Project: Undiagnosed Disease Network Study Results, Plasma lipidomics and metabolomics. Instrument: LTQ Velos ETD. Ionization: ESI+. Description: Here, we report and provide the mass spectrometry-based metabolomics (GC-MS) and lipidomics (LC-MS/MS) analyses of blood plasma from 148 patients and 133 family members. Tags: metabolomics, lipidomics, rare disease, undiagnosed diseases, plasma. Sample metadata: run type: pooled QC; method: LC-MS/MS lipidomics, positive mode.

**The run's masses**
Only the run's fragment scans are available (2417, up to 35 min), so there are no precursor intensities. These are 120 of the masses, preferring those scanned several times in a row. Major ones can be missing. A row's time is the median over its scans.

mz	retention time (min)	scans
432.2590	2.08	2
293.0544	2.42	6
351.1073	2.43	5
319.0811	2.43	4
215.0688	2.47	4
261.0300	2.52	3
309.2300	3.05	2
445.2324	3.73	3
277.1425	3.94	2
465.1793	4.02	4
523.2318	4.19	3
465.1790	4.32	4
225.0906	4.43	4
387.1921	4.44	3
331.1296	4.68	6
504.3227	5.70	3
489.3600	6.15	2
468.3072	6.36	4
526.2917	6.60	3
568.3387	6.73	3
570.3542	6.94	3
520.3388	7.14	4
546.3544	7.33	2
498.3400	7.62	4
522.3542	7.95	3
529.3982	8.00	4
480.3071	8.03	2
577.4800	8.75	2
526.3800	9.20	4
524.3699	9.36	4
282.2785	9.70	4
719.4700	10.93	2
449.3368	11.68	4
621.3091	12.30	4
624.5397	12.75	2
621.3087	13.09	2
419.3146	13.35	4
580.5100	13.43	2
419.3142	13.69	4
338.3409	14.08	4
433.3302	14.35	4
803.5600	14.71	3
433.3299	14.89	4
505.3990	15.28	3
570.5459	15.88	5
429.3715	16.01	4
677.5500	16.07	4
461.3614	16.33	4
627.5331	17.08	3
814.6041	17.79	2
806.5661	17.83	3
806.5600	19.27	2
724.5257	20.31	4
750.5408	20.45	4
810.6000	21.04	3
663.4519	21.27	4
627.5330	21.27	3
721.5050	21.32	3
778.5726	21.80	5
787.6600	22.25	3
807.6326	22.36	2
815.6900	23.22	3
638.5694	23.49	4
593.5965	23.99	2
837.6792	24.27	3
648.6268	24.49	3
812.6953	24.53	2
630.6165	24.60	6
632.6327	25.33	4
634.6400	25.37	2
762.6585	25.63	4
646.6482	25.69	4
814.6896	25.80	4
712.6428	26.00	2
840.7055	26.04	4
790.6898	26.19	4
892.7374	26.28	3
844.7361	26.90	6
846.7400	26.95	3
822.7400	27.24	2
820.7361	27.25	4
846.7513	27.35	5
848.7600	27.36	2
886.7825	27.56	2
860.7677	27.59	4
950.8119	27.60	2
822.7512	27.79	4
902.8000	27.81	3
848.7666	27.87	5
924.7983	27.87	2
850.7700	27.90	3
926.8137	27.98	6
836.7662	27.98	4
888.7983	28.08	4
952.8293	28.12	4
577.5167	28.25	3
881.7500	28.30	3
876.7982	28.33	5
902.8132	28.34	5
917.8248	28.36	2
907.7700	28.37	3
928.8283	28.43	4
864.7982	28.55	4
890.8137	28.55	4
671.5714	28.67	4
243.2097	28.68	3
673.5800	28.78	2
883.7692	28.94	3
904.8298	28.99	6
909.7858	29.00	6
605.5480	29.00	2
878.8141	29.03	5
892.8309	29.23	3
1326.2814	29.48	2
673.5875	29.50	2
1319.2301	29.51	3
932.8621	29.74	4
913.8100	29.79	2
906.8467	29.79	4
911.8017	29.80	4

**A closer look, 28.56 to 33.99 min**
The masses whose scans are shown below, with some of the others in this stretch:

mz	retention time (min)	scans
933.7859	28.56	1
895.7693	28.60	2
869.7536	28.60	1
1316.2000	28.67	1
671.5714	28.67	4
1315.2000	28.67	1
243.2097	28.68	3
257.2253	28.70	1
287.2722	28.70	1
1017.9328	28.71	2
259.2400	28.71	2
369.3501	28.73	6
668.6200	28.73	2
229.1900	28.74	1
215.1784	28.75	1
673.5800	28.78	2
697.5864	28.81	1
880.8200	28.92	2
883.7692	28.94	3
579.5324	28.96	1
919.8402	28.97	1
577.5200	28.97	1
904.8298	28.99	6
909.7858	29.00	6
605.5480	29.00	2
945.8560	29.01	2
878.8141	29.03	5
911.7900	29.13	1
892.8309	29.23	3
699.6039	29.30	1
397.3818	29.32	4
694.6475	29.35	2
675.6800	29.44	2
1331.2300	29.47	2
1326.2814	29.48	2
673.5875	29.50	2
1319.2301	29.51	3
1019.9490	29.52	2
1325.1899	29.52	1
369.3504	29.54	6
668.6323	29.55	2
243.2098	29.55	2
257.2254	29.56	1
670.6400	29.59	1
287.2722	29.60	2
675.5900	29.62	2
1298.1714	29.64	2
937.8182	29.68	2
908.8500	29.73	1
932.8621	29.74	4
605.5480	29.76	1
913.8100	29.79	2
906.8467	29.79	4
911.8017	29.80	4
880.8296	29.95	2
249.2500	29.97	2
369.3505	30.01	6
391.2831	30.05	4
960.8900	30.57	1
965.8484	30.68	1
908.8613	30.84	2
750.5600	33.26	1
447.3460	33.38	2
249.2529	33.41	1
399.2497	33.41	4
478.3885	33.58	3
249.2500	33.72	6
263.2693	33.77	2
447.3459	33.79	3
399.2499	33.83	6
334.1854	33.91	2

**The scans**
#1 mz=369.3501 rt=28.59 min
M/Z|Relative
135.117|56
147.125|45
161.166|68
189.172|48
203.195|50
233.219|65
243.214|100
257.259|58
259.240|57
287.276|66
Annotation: Tentative composition C27H45+. This scan alone may not settle the call. Some main peaks are unassigned, so the spectrum may be mixed.

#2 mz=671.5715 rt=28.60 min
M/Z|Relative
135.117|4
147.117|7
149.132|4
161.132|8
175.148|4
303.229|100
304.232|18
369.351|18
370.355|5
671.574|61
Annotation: A weak lead: CE 18:2, C45H76O2, [M+Na]+.
Annotated peaks:
  135.117: C10H15+
  147.117: C11H15+
  161.132: C12H17+
  303.229: C18H32NaO2+
  369.351: C27H45+
  671.574: C45H76NaO2+ precursor

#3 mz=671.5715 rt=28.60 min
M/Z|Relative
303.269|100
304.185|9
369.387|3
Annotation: Ion formula C45H76NaO2+; adduct and structure open. This scan alone may not settle the call.

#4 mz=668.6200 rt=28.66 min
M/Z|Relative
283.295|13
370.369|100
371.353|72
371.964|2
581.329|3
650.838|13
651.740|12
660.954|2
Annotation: Ion formula C41H82NO5+; adduct and structure open. Class: Glycerolipids. This scan alone may not settle the call.
Annotated peaks:
  370.369: C23H48NO2+
  371.353: C23H47O3+

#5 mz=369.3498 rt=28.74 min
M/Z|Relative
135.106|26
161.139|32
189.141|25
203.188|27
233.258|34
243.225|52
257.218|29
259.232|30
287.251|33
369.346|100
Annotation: Fragments with one fitting formula: 161.139 C6H17N4O+. Formula: undetermined. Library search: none.

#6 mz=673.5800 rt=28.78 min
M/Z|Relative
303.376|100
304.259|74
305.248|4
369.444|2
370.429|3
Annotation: Tentative composition C45H76NaO2+. What was isolated is the M+2 isotope of that ion.

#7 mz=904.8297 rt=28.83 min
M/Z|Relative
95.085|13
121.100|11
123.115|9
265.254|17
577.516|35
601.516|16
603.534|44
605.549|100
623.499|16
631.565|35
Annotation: Level 3: TG 54:2 | C57H106O6 | [M+NH4]+.
Annotated peaks:
  95.085: C7H11+
  121.100: C9H13+
  577.516: C37H69O4+
  603.534: C39H71O4+
  605.549: C39H73O4+
  631.565: C41H75O4+

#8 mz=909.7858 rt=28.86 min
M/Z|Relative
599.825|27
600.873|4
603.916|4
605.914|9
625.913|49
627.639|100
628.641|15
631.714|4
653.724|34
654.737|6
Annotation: Comes out with scan 7, and together they fit one molecule, C57H106O6, as [M+NH4]+ there and [M+Na]+ here. So this ion is probably C57H106NaO6+.

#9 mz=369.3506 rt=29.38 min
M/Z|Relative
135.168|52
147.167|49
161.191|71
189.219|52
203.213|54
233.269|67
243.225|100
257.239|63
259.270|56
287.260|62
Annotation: Ion formula C27H45+; adduct and structure open. This scan alone may not settle the call. Some main peaks are unassigned, so the spectrum may be mixed.

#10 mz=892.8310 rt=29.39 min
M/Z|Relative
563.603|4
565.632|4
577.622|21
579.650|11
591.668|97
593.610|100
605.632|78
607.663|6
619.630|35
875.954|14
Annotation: Tentative composition C56H110NO6+. Class: Glycerolipids. This scan alone may not settle the call.

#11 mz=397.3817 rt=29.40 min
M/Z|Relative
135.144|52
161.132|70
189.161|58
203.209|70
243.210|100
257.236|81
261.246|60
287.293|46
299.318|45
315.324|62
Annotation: Tentative composition C29H49+. Some main peaks are unassigned, so the spectrum may be mixed.

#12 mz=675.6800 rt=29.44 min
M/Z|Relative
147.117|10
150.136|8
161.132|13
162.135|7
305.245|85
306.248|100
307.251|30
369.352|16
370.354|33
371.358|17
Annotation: Fragments with one fitting formula: 161.132 C12H17+, 147.117 C11H15+. Formula: undetermined. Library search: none.

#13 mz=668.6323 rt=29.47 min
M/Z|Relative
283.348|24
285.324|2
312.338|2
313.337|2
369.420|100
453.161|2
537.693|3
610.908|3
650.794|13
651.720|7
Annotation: Tentative composition C45H82NO2+. This scan alone may not settle the call. Some main peaks are unassigned, so the spectrum may be mixed.

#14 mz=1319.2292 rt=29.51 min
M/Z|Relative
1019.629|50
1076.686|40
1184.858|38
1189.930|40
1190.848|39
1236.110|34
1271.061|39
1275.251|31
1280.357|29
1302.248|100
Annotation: Tentative composition C90H160NO4+. This ion alone may not settle the call. Some main peaks are unassigned, so the spectrum may be mixed.

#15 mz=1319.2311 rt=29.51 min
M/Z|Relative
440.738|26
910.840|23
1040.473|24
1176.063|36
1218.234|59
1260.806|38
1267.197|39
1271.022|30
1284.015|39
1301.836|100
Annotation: Tentative composition C90H160NO4+. This ion alone may not settle the call.

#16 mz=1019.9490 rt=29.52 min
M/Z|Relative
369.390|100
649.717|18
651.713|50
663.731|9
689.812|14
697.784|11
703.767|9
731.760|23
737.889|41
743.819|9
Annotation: Tentative composition C72H123O2+. This scan alone may not settle the call.

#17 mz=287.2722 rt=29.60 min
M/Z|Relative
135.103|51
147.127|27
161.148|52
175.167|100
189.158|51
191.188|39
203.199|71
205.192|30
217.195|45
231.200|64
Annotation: Ion formula C21H35+; adduct and structure open. This scan alone may not settle the call. Some main peaks are unassigned, so the spectrum may be mixed.

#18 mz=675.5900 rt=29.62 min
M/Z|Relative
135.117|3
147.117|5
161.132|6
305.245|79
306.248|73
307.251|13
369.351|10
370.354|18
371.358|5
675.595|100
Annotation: Fragments with one fitting formula: 161.132 C12H17+, 147.117 C11H15+. Formula: undetermined. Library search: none.

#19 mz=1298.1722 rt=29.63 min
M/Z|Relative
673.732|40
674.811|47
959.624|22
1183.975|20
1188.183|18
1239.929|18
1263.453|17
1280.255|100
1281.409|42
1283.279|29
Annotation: Tentative composition C90H153O4+. This ion alone may not settle the call.

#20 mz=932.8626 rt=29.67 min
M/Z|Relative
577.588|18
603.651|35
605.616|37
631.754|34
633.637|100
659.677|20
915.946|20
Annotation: Tentative composition C59H114NO6+. This scan alone may not settle the call.

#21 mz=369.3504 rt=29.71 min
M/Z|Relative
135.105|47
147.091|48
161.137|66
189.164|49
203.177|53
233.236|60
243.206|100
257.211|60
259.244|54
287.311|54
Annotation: Tentative composition C27H45+. This scan alone may not settle the call. Some main peaks are unassigned, so the spectrum may be mixed.

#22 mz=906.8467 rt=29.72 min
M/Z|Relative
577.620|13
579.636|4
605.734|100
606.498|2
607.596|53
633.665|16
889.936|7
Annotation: Ion formula C57H112NO6+; adduct and structure open. This scan alone may not settle the call.

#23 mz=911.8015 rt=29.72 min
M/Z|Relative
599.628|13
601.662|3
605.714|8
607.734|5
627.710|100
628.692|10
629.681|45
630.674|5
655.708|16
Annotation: Ion formula C57H108NaO6+; adduct and structure open. This scan alone may not settle the call.

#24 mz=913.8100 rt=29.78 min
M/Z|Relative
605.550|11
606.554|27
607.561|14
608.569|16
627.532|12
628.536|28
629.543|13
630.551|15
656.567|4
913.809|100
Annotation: Tentative composition C57H108NaO6+. What was isolated is the M+2 isotope of that ion.

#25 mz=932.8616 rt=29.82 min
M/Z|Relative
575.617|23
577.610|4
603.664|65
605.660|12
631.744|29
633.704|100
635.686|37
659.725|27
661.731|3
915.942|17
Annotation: Tentative composition C59H114NO6+.

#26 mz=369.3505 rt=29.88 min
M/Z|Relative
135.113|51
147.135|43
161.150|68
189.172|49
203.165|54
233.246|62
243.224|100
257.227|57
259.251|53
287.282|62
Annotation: Tentative composition C27H45+. This scan alone may not settle the call. Some main peaks are unassigned, so the spectrum may be mixed.

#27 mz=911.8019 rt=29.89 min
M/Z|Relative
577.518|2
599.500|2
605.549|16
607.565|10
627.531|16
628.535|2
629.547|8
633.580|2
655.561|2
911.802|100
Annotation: Ion C57H108NaO6+, likely [M+Na]+ of C57H108O6; structure open. Class: Glycerolipids.
Annotated peaks:
  577.518: C37H69O4+
  599.500: C37H68NaO4+
  627.531: C39H72NaO4+
  655.561: C41H76NaO4+
  911.802: C57H108NaO6+ precursor

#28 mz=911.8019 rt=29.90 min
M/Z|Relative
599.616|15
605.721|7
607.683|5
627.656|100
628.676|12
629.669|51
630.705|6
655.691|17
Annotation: Ion formula C57H108NaO6+; adduct and structure open. This scan alone may not settle the call.

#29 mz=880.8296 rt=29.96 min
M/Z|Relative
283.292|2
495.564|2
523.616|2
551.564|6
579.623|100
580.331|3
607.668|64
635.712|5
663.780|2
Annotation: Tentative composition C55H110NO6+. This scan alone may not settle the call.

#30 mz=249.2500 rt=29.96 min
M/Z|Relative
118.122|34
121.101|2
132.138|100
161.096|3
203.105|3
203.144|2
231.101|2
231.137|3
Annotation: Formula: undetermined. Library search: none.

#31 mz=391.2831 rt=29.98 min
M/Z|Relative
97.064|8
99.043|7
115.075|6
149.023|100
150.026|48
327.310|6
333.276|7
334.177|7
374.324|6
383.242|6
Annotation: Ion C24H39O4+, likely [M+H]+ of C24H38O4; structure open. Class: Benzene and substituted derivatives.
Chance of each structure for C24H38O4 [M+H]+:
  6% Dioctyl Phthalate, CCCCCCCCOC(=O)c1ccccc1C(=O)OCCCCCCCC
  6% Diisooctyl phthalate, CC(C)CCCCCOC(=O)c1ccccc1C(=O)OCCCCCC(C)C
  5% Di-n-2-propylpentylphthalate, CCCC(CCC)COC(=O)c1ccccc1C(=O)OCC(CCC)CCC
  83% other
Annotated peaks:
  97.064: C6H9O+
  99.043: C5H7O2+
  115.075: C6H11O2+
  149.023: C8H5O3+

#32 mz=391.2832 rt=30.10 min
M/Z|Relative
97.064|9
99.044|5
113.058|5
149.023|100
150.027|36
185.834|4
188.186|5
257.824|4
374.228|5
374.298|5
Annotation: [M+H]+ of C24H38O4; a weak lead is Dioctyl Phthalate, CCCCCCCCOC(=O)c1ccccc1C(=O)OCCCCCCCC or something close to it. Class: Benzene and substituted derivatives.
Chance of each structure for C24H38O4 [M+H]+:
  8% Dioctyl Phthalate, CCCCCCCCOC(=O)c1ccccc1C(=O)OCCCCCCCC
  7% Diisooctyl phthalate, CC(C)CCCCCOC(=O)c1ccccc1C(=O)OCCCCCC(C)C
  6% Di-n-2-propylpentylphthalate, CCCC(CCC)COC(=O)c1ccccc1C(=O)OCC(CCC)CCC
  79% other
Annotated peaks:
  97.064: C6H9O+
  99.044: C5H7O2+
  149.023: C8H5O3+

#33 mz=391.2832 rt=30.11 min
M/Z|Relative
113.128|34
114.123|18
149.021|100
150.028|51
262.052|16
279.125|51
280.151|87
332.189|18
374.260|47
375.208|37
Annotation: Tentative composition C24H39O4+. Some main peaks are unassigned, so the spectrum may be mixed.

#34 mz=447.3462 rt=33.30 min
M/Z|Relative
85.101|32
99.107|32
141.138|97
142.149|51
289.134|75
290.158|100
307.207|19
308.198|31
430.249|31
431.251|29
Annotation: Tentative composition C28H47O4+. This scan alone may not settle the call. Some main peaks are unassigned, so the spectrum may be mixed.

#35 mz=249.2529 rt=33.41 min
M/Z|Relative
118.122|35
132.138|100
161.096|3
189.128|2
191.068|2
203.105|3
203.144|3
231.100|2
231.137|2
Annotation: Fragments with one fitting formula: 132.138 C7H18NO+, 118.122 C6H16NO+. Formula: undetermined. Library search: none.

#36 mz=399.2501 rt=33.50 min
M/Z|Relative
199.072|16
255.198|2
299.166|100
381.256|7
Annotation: Ion formula C18H40O7P+; adduct and structure open. This scan alone may not settle the call. Some main peaks are unassigned, so the spectrum may be mixed.

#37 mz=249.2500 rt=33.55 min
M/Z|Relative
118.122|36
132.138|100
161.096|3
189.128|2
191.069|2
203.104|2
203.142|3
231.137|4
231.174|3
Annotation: Formula: undetermined. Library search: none.

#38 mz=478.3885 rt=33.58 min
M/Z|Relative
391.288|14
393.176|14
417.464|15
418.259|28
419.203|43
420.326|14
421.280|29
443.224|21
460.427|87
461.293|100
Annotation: Tentative composition C29H52NO4+. This scan alone may not settle the call.

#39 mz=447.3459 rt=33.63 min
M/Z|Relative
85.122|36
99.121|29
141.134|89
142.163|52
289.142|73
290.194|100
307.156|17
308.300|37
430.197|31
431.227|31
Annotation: Tentative composition C28H47O4+. This scan alone may not settle the call. Some main peaks are unassigned, so the spectrum may be mixed.

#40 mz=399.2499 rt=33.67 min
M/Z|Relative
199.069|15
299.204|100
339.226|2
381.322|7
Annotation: Ion formula C18H40O7P+; adduct and structure open. This scan alone may not settle the call.

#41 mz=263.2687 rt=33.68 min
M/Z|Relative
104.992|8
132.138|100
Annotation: Tentative composition C14H35N2O2+.
Annotated peaks:
  132.138: C7H18NO+

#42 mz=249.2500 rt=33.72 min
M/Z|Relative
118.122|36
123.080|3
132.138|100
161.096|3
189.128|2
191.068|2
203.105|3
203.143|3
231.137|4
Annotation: Formula: undetermined. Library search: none.

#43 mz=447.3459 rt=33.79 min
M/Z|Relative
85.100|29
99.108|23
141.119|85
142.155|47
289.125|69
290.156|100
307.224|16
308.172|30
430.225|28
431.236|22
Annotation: Tentative composition C28H47O4+. Some main peaks are unassigned, so the spectrum may be mixed.

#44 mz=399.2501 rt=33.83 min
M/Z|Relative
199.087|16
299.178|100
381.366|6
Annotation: Likely Tri(butoxyethyl)phosphate, CCCCOCCOP(=O)(OCCOCCCC)OCCOCCCC (C18H39O7P, [M+H]+). Class: Organic phosphoric acids and derivatives. This scan alone may not settle the call.
Chance of each structure for C18H39O7P [M+H]+:
  85% Tri(butoxyethyl)phosphate, CCCCOCCOP(=O)(OCCOCCCC)OCCOCCCC
  15% other
Annotated peaks:
  299.178: C16H28O3P+

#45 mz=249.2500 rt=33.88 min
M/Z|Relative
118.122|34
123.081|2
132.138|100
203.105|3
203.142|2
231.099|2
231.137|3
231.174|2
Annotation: Formula: undetermined. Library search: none.

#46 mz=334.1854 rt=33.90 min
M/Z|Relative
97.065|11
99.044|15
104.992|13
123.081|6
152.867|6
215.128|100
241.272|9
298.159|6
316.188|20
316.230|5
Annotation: Fragments with one fitting formula: 99.044 C5H7O2+, 97.065 C6H9O+. Candidate ion formulas, none certain: C15H28NO7+ 0.28. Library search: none.

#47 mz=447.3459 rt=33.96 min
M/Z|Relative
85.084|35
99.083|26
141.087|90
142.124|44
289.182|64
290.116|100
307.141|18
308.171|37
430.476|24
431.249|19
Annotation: Tentative composition C28H47O4+. This scan alone may not settle the call. Some main peaks are unassigned, so the spectrum may be mixed.

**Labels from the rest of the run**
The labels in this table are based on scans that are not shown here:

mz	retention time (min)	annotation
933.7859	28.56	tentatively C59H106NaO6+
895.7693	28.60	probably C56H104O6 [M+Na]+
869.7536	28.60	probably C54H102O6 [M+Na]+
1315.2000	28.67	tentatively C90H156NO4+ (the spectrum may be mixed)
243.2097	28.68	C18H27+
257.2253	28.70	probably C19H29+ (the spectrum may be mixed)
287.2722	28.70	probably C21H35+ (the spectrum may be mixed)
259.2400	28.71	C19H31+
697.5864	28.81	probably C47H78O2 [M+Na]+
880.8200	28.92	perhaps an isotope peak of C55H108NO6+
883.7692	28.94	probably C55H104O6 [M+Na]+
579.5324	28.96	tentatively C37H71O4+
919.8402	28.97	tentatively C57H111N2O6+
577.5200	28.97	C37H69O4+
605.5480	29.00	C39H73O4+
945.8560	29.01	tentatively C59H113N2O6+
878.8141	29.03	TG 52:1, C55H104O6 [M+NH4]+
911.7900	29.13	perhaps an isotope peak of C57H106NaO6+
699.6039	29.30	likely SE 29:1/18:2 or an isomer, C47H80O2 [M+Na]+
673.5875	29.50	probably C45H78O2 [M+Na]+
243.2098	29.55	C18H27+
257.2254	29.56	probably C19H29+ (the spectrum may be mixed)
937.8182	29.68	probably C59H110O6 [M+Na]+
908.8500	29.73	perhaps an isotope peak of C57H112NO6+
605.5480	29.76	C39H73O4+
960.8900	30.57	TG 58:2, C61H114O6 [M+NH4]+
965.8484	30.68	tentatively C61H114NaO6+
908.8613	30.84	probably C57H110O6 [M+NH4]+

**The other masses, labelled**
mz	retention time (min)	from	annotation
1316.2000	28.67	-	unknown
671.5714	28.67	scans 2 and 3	tentatively CE 18:2, C45H76O2 [M+Na]+
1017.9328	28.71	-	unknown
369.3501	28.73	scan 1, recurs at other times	tentatively C27H45+ (the spectrum may be mixed) (perhaps background, or a peak's tail)
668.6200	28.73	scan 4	probably C41H82NO5+
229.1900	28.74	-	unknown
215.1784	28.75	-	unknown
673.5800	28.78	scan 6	perhaps an isotope peak of C45H76NaO2+
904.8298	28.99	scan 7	TG 54:2, C57H106O6 [M+NH4]+
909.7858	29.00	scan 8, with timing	probably [M+Na]+ of the molecule that gives 904.8298 (TG 54:2)
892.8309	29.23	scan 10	tentatively C56H110NO6+
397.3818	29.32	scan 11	tentatively C29H49+ (the spectrum may be mixed)
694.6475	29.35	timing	probably [M+NH4]+ of the molecule that gives 699.6039 (likely SE 29:1/18:2 or an isomer)
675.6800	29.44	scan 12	unknown
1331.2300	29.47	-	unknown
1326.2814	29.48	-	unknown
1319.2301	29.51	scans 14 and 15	tentatively C90H160NO4+ (the spectrum may be mixed)
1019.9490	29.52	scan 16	tentatively C72H123O2+
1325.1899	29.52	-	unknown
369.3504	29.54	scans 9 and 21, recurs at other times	probably C27H45+ (the spectrum may be mixed) (perhaps background, or a peak's tail)
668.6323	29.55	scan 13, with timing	probably [M+NH4]+ of the molecule that gives 673.5875 (C45H78O2)
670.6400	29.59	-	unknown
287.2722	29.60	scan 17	probably C21H35+ (the spectrum may be mixed)
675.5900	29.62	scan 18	unknown
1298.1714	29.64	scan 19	tentatively C90H153O4+
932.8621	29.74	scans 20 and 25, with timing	probably [M+NH4]+ of the molecule that gives 937.8182 (C59H110O6)
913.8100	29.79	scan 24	perhaps an isotope peak of C57H108NaO6+
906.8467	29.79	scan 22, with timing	probably [M+NH4]+ of the molecule that gives 911.8017 (C57H108O6)
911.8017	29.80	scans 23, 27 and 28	probably C57H108O6 [M+Na]+
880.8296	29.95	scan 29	tentatively C55H110NO6+
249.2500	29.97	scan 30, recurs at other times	unknown (perhaps background, or a peak's tail)
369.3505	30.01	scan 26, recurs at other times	tentatively C27H45+ (the spectrum may be mixed) (perhaps background, or a peak's tail)
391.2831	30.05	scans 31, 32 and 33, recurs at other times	tentatively Dioctyl Phthalate or an isomer, C24H38O4 [M+H]+, usually a lab contaminant (perhaps background, or a peak's tail)
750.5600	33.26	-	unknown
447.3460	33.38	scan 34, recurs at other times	tentatively C28H47O4+ (the spectrum may be mixed) (perhaps background, or a peak's tail)
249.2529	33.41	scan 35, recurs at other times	unknown (perhaps background, or a peak's tail)
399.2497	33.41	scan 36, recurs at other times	probably C18H40O7P+ (the spectrum may be mixed) (perhaps background, or a peak's tail)
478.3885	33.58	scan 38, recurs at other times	tentatively C29H52NO4+ (perhaps background, or a peak's tail)
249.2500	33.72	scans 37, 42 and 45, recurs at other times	unknown (perhaps background, or a peak's tail)
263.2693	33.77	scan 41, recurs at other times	tentatively C14H35N2O2+ (perhaps background, or a peak's tail)
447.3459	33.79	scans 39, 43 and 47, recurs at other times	tentatively C28H47O4+ (the spectrum may be mixed) (perhaps background, or a peak's tail)
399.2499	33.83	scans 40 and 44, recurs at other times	likely Tri(butoxyethyl)phosphate, C18H39O7P [M+H]+, usually a lab contaminant (perhaps background, or a peak's tail)
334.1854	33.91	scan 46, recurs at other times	unknown (perhaps background, or a peak's tail)

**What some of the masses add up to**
- At 28.99 min, 2 masses probably come from one molecule, TG 54:2 (C57H106O6): 904.8298 [M+NH4]+ and 909.7858 [M+Na]+.
- At 29.30 min, 2 masses probably come from one molecule, likely SE 29:1/18:2 or an isomer (C47H80O2): 699.6039 [M+Na]+ and 694.6475 [M+NH4]+.
- At 29.50 min, 2 masses probably come from one molecule, C45H78O2: 673.5875 [M+Na]+ and 668.6323 [M+NH4]+.
- At 29.68 min, 2 masses probably come from one molecule, C59H110O6: 937.8182 [M+Na]+ and 932.8621 [M+NH4]+.
- At 29.80 min, 2 masses probably come from one molecule, C57H108O6: 911.8017 [M+Na]+ and 906.8467 [M+NH4]+.